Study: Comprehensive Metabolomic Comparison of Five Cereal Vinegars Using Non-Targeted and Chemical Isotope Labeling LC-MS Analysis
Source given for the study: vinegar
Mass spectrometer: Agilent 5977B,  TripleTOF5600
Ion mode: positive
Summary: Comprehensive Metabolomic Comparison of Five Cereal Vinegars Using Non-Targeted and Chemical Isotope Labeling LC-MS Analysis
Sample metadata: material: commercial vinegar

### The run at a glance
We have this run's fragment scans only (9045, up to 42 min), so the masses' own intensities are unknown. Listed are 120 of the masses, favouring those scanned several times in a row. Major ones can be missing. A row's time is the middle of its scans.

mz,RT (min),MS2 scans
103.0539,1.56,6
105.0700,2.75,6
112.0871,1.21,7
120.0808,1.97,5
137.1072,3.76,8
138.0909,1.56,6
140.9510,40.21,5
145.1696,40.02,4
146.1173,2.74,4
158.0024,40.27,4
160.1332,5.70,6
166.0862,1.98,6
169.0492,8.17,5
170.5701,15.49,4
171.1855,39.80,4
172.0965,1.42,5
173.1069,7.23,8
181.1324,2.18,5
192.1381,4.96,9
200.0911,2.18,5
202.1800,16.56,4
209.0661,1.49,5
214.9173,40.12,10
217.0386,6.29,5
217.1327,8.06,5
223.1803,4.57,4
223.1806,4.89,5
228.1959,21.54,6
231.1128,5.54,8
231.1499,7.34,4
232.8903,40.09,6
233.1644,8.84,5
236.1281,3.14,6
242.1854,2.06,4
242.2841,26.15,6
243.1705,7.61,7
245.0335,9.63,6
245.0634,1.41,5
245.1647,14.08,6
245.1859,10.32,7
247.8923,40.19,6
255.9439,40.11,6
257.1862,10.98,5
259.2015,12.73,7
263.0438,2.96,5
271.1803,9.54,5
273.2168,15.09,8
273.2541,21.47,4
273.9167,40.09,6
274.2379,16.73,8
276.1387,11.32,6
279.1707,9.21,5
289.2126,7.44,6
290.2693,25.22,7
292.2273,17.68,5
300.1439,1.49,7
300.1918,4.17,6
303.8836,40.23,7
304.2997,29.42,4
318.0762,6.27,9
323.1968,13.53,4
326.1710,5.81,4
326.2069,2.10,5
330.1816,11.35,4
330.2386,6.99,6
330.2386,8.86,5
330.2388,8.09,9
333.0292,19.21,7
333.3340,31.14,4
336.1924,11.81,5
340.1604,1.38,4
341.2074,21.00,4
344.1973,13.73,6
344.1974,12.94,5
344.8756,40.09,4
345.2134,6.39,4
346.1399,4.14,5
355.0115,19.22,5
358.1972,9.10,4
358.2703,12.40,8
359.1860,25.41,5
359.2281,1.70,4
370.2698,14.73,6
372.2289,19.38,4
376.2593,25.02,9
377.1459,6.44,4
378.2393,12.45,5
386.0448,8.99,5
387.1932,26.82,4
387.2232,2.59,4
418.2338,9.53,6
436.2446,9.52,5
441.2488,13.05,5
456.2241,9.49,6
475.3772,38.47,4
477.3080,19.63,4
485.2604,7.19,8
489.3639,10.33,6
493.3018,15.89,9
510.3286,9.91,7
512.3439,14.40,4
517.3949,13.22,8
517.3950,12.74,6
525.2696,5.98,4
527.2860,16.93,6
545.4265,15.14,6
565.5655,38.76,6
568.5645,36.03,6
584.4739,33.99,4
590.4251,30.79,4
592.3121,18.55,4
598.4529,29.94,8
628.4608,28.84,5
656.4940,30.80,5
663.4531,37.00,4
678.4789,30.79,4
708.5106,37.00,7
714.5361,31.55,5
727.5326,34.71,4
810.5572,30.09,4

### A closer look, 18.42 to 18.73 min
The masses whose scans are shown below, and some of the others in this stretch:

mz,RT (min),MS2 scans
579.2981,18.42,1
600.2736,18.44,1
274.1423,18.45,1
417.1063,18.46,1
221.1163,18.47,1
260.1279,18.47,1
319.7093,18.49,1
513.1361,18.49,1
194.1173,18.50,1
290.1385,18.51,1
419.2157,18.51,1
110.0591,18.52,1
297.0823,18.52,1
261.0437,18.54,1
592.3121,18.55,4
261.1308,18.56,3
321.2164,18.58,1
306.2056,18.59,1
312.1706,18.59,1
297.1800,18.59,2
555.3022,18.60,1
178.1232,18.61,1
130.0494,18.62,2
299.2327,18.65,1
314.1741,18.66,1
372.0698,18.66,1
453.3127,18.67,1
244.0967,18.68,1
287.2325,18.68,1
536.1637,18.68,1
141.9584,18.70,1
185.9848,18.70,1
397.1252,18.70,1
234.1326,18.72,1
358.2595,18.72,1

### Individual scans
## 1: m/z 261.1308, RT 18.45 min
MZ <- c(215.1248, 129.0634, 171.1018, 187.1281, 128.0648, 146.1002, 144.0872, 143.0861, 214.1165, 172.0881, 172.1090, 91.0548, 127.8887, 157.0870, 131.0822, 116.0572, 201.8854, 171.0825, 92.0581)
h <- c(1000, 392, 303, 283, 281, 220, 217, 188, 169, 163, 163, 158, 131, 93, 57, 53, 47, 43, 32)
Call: Precursor loses CH2O2 to 215.1248. Fragments with one fitting formula: 143.0861 C11H11+, 91.0548 C7H7+.

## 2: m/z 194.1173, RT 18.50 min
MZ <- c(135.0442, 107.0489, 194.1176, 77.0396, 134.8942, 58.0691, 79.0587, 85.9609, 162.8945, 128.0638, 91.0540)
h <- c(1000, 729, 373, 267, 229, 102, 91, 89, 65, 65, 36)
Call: The ion is C11H16NO2+. Confidence 1.00.
Peak assignments:
- 77.0396 C6H5+ (C5H11NO2 lost)
- 107.0489 C7H7O+ (C4H9NO lost)
- 135.0442 C8H7O2+ (C3H9N lost)
- 194.1176 C11H16NO2+ (precursor)

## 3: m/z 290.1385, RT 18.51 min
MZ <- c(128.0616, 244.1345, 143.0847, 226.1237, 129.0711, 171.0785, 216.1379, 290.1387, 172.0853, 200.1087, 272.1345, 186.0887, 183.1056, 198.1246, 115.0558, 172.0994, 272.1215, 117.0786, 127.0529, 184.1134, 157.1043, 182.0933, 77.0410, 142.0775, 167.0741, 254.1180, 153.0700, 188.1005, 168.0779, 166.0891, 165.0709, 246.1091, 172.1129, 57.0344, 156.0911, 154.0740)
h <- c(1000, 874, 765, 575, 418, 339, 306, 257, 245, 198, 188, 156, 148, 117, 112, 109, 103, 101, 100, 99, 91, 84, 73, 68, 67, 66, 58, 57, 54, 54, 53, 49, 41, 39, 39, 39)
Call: C16H20NO4+; most likely C16H19NO4 as [M+H]+. No structure assigned. Confidence 0.94.
Peak assignments:
- 128.0616 C10H8+•
- 129.0711 C10H9+ (C6H11NO4 lost)
- 143.0847 C11H11+ (C5H9NO4 lost)
- 153.0700 C12H9+ (C4H11NO4 lost)
- 165.0709 C13H9+
- 172.1129 C12H14N+ (C4H6O4 lost)
- 183.1056 C13H13N+•
- 184.1134 C13H14N+ (C3H6O4 lost)
- 200.1087 C13H14NO+ (C3H6O3 lost)
- 216.1379 C14H18NO+ (C2H2O3 lost)
- 226.1237 C15H16NO+ (CH2O2 + H2O lost)
- 244.1345 C15H18NO2+ (CH2O2 lost)
- 254.1180 C16H16NO2+ (2 H2O lost)
- 290.1387 C16H20NO4+ (precursor)

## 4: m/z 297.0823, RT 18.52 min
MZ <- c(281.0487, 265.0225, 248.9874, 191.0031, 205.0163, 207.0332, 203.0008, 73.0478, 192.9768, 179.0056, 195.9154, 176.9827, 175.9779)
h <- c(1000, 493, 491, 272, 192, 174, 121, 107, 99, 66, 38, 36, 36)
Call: Reads as siloxane background ion. Confidence 0.95.

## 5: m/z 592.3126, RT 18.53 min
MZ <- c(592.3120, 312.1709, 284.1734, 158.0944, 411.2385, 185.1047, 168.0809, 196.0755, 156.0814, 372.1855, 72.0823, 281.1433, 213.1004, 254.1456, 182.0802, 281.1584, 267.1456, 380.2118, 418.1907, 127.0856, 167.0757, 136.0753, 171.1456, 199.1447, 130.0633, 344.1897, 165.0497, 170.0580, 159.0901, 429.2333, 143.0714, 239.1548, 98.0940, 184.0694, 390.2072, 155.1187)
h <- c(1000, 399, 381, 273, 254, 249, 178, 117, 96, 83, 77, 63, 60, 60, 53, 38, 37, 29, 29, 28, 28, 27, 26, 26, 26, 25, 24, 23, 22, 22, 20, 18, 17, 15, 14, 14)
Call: C32H42N5O6+; most likely C32H41N5O6 as [M+H]+. No structure assigned. Confidence 0.94. Class: Polypeptides.
Peak assignments:
- 136.0753 C8H10NO+
- 143.0714 C7H11O3+
- 156.0814 C11H10N+
- 168.0809 C12H10N+
- 196.0755 C13H10NO+
- 199.1447 C10H19N2O2+
- 239.1548 C16H19N2+
- 254.1456 C7H20N5O5+
- 267.1456 C12H19N4O3+
- 281.1433 C18H19NO2+•
- 284.1734 C12H22N5O3+
- 312.1709 C18H22N3O2+
- 380.2118 C26H26N3+
- 411.2385 C23H31N4O3+ (C9H11NO3 lost)
- 418.1907 C23H24N5O3+ (C9H18O3 lost)
- 429.2333 C31H29N2+
- 592.3120 C32H42N5O6+ (precursor)
Candidates for C32H41N5O6 [M+H]+, with the chance of each:
- CC1NC(C(=O)NC(C(=O)NC(C(=O)NC(Cc2ccc(O)cc2)C(=O)O)C(C)C)C(C)C)Cc2c1[nH]c1ccccc21 (in silico): 16%
- none of these: 84%

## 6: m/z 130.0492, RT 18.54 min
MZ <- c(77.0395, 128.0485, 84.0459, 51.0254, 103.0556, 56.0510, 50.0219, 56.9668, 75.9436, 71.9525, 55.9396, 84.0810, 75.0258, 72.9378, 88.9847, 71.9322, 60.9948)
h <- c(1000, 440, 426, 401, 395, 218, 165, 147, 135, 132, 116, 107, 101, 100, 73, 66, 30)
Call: The ion is C5H8NO3+.

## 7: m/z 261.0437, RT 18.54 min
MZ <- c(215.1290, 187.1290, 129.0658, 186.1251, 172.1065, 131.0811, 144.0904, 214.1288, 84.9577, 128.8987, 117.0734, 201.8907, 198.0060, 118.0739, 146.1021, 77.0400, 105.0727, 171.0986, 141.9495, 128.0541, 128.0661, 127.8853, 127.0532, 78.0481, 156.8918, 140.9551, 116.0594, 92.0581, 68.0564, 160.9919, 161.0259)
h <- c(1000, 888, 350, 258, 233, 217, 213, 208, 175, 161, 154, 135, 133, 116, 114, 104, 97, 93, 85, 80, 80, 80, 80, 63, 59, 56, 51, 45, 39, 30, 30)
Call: Unknown.

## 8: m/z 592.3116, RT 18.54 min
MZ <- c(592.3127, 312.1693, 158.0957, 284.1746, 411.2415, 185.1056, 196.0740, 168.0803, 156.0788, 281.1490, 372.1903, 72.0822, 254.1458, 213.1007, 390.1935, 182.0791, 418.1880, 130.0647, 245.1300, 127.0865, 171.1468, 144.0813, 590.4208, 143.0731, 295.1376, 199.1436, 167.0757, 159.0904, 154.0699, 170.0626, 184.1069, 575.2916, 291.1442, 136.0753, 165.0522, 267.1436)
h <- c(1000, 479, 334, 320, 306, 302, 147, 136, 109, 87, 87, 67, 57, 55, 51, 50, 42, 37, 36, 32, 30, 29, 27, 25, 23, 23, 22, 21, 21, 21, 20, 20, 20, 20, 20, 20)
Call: C32H42N5O6+; most likely C32H41N5O6 as [M+H]+. No structure assigned. Confidence 0.94. Class: Polypeptides.
Peak assignments:
- 127.0865 C6H11N2O+
- 130.0647 C9H8N+
- 136.0753 C8H10NO+
- 144.0813 C10H10N+
- 158.0957 C11H12N+
- 168.0803 C12H10N+
- 199.1436 C10H19N2O2+
- 245.1300 C14H17N2O2+
- 254.1458 C7H20N5O5+
- 281.1490 C14H21N2O4+
- 284.1746 C17H22N3O+
- 291.1442 C14H19N4O3+
- 418.1880 C23H24N5O3+ (C9H18O3 lost)
- 575.2916 C32H39N4O6+ (NH3 lost)
- 592.3127 C32H42N5O6+ (precursor)
Candidates for C32H41N5O6 [M+H]+, with the chance of each:
- CC1NC(C(=O)NC(C(=O)NC(C(=O)NC(Cc2ccc(O)cc2)C(=O)O)C(C)C)C(C)C)Cc2c1[nH]c1ccccc21 (in silico): 16%
- none of these: 84%

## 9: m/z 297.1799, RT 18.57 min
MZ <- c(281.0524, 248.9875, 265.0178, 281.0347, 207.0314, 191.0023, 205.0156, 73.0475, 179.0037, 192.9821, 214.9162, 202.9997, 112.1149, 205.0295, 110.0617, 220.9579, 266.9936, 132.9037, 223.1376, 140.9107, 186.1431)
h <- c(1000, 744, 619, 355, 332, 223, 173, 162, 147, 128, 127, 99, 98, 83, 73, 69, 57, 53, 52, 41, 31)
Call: Reads as siloxane background ion. Confidence 0.95.

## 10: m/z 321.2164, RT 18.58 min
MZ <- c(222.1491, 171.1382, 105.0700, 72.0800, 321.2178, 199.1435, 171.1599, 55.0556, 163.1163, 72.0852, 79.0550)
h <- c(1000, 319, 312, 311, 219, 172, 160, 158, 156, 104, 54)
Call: Best ion formula, uncertain: C18H29N2O3+. Confidence 0.52.
Peak assignments:
- 72.0800 C4H10N+
- 79.0550 C6H7+
- 105.0700 C8H9+
- 171.1382 C10H19O2+ (C8H10N2O lost)
- 199.1435 C10H19N2O2+ (C8H10O lost)
- 222.1491 C13H20NO2+ (C5H9NO lost)
- 321.2178 C18H29N2O3+ (precursor)

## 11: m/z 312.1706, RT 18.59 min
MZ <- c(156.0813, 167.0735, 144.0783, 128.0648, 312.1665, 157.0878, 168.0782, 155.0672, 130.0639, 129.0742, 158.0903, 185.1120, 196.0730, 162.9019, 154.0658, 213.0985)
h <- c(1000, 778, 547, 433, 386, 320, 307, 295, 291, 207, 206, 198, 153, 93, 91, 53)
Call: The ion is C18H22N3O2+. Confidence 0.95.
Peak assignments:
- 154.0658 C11H8N+ (C7H14N2O2 lost)
- 156.0813 C11H10N+ (C7H12N2O2 lost)
- 157.0878 C11H11N+•
- 167.0735 C12H9N+•

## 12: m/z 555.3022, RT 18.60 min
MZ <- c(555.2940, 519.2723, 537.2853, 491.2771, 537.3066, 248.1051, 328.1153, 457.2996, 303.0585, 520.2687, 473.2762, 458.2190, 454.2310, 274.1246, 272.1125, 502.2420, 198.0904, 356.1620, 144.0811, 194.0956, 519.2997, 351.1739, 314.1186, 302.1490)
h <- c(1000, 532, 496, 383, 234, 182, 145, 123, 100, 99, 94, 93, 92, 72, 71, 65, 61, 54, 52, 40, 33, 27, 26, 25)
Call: Precursor loses H2O + NH3 to 520.2687. Fragments with one fitting formula: 144.0811 C10H10N+.

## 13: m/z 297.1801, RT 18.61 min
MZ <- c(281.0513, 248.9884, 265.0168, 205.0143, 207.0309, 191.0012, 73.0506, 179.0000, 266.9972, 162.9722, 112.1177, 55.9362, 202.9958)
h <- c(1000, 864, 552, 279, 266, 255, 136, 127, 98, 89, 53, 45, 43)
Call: Reads as siloxane background ion. Confidence 0.95.

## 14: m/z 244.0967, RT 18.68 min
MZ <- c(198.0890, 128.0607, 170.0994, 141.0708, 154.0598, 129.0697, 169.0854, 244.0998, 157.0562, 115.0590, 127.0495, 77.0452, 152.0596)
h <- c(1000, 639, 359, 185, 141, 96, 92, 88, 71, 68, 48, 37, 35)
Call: Best ion formula, uncertain: C14H14NO3+.

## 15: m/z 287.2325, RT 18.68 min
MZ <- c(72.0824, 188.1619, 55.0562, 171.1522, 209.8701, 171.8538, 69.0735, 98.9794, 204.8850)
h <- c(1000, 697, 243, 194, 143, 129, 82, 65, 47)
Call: Best ion formula, uncertain: C15H31N2O3+. Much of the strong signal is not assigned to this ion.

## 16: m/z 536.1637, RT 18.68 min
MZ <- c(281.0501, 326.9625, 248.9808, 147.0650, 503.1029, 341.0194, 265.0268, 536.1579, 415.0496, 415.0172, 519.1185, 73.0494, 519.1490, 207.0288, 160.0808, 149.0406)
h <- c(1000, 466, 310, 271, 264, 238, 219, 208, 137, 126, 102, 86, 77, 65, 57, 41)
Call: Reads as siloxane background ion. Confidence 0.95.

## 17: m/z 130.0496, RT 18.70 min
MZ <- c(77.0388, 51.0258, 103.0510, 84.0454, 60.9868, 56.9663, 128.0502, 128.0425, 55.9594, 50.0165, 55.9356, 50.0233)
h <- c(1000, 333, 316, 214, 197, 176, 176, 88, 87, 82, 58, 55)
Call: The ion is C5H8NO3+. Much of the strong signal is not assigned to this ion.

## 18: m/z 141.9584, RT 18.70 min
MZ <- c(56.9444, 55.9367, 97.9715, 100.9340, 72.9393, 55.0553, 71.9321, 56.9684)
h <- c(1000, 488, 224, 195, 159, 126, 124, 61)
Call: Reads as inorganic or metal-containing ion. Confidence 0.80.

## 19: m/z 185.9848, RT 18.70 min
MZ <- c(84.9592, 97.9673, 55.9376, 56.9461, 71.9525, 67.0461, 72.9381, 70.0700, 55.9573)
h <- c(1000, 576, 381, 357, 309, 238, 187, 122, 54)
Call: Reads as inorganic or metal-containing ion. Confidence 0.80.

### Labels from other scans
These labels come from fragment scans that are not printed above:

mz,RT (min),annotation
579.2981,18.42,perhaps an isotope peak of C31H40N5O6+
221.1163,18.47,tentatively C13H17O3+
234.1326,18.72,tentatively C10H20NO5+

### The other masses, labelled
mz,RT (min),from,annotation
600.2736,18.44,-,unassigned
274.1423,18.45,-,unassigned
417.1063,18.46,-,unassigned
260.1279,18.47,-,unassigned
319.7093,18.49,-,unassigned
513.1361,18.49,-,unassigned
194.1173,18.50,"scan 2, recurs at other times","C11H16NO2+ (perhaps background, or a peak's tail)"
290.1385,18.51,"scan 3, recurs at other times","probably C16H19NO4 [M+H]+ (perhaps background, or a peak's tail)"
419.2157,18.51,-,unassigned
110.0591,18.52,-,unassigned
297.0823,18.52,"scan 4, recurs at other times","probably a siloxane background ion (perhaps background, or a peak's tail)"
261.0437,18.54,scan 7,unassigned
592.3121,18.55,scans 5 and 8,probably C32H41N5O6 [M+H]+
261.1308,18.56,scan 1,unassigned
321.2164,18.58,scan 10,tentatively C18H29N2O3+
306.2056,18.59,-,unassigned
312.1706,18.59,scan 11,C18H22N3O2+
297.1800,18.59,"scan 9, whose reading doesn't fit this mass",unassigned
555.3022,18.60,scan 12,unassigned
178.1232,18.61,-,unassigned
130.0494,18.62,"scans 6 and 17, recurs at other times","probably C5H8NO3+ (perhaps background, or a peak's tail)"
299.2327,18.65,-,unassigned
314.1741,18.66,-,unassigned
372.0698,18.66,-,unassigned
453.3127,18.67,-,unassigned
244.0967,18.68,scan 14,tentatively C14H14NO3+
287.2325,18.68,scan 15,tentatively C15H31N2O3+ (the spectrum may be mixed)
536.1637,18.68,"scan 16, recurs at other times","probably a siloxane background ion (perhaps background, or a peak's tail)"
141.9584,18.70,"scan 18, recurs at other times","probably an inorganic or metal-containing ion (perhaps background, or a peak's tail)"
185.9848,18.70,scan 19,probably an inorganic or metal-containing ion
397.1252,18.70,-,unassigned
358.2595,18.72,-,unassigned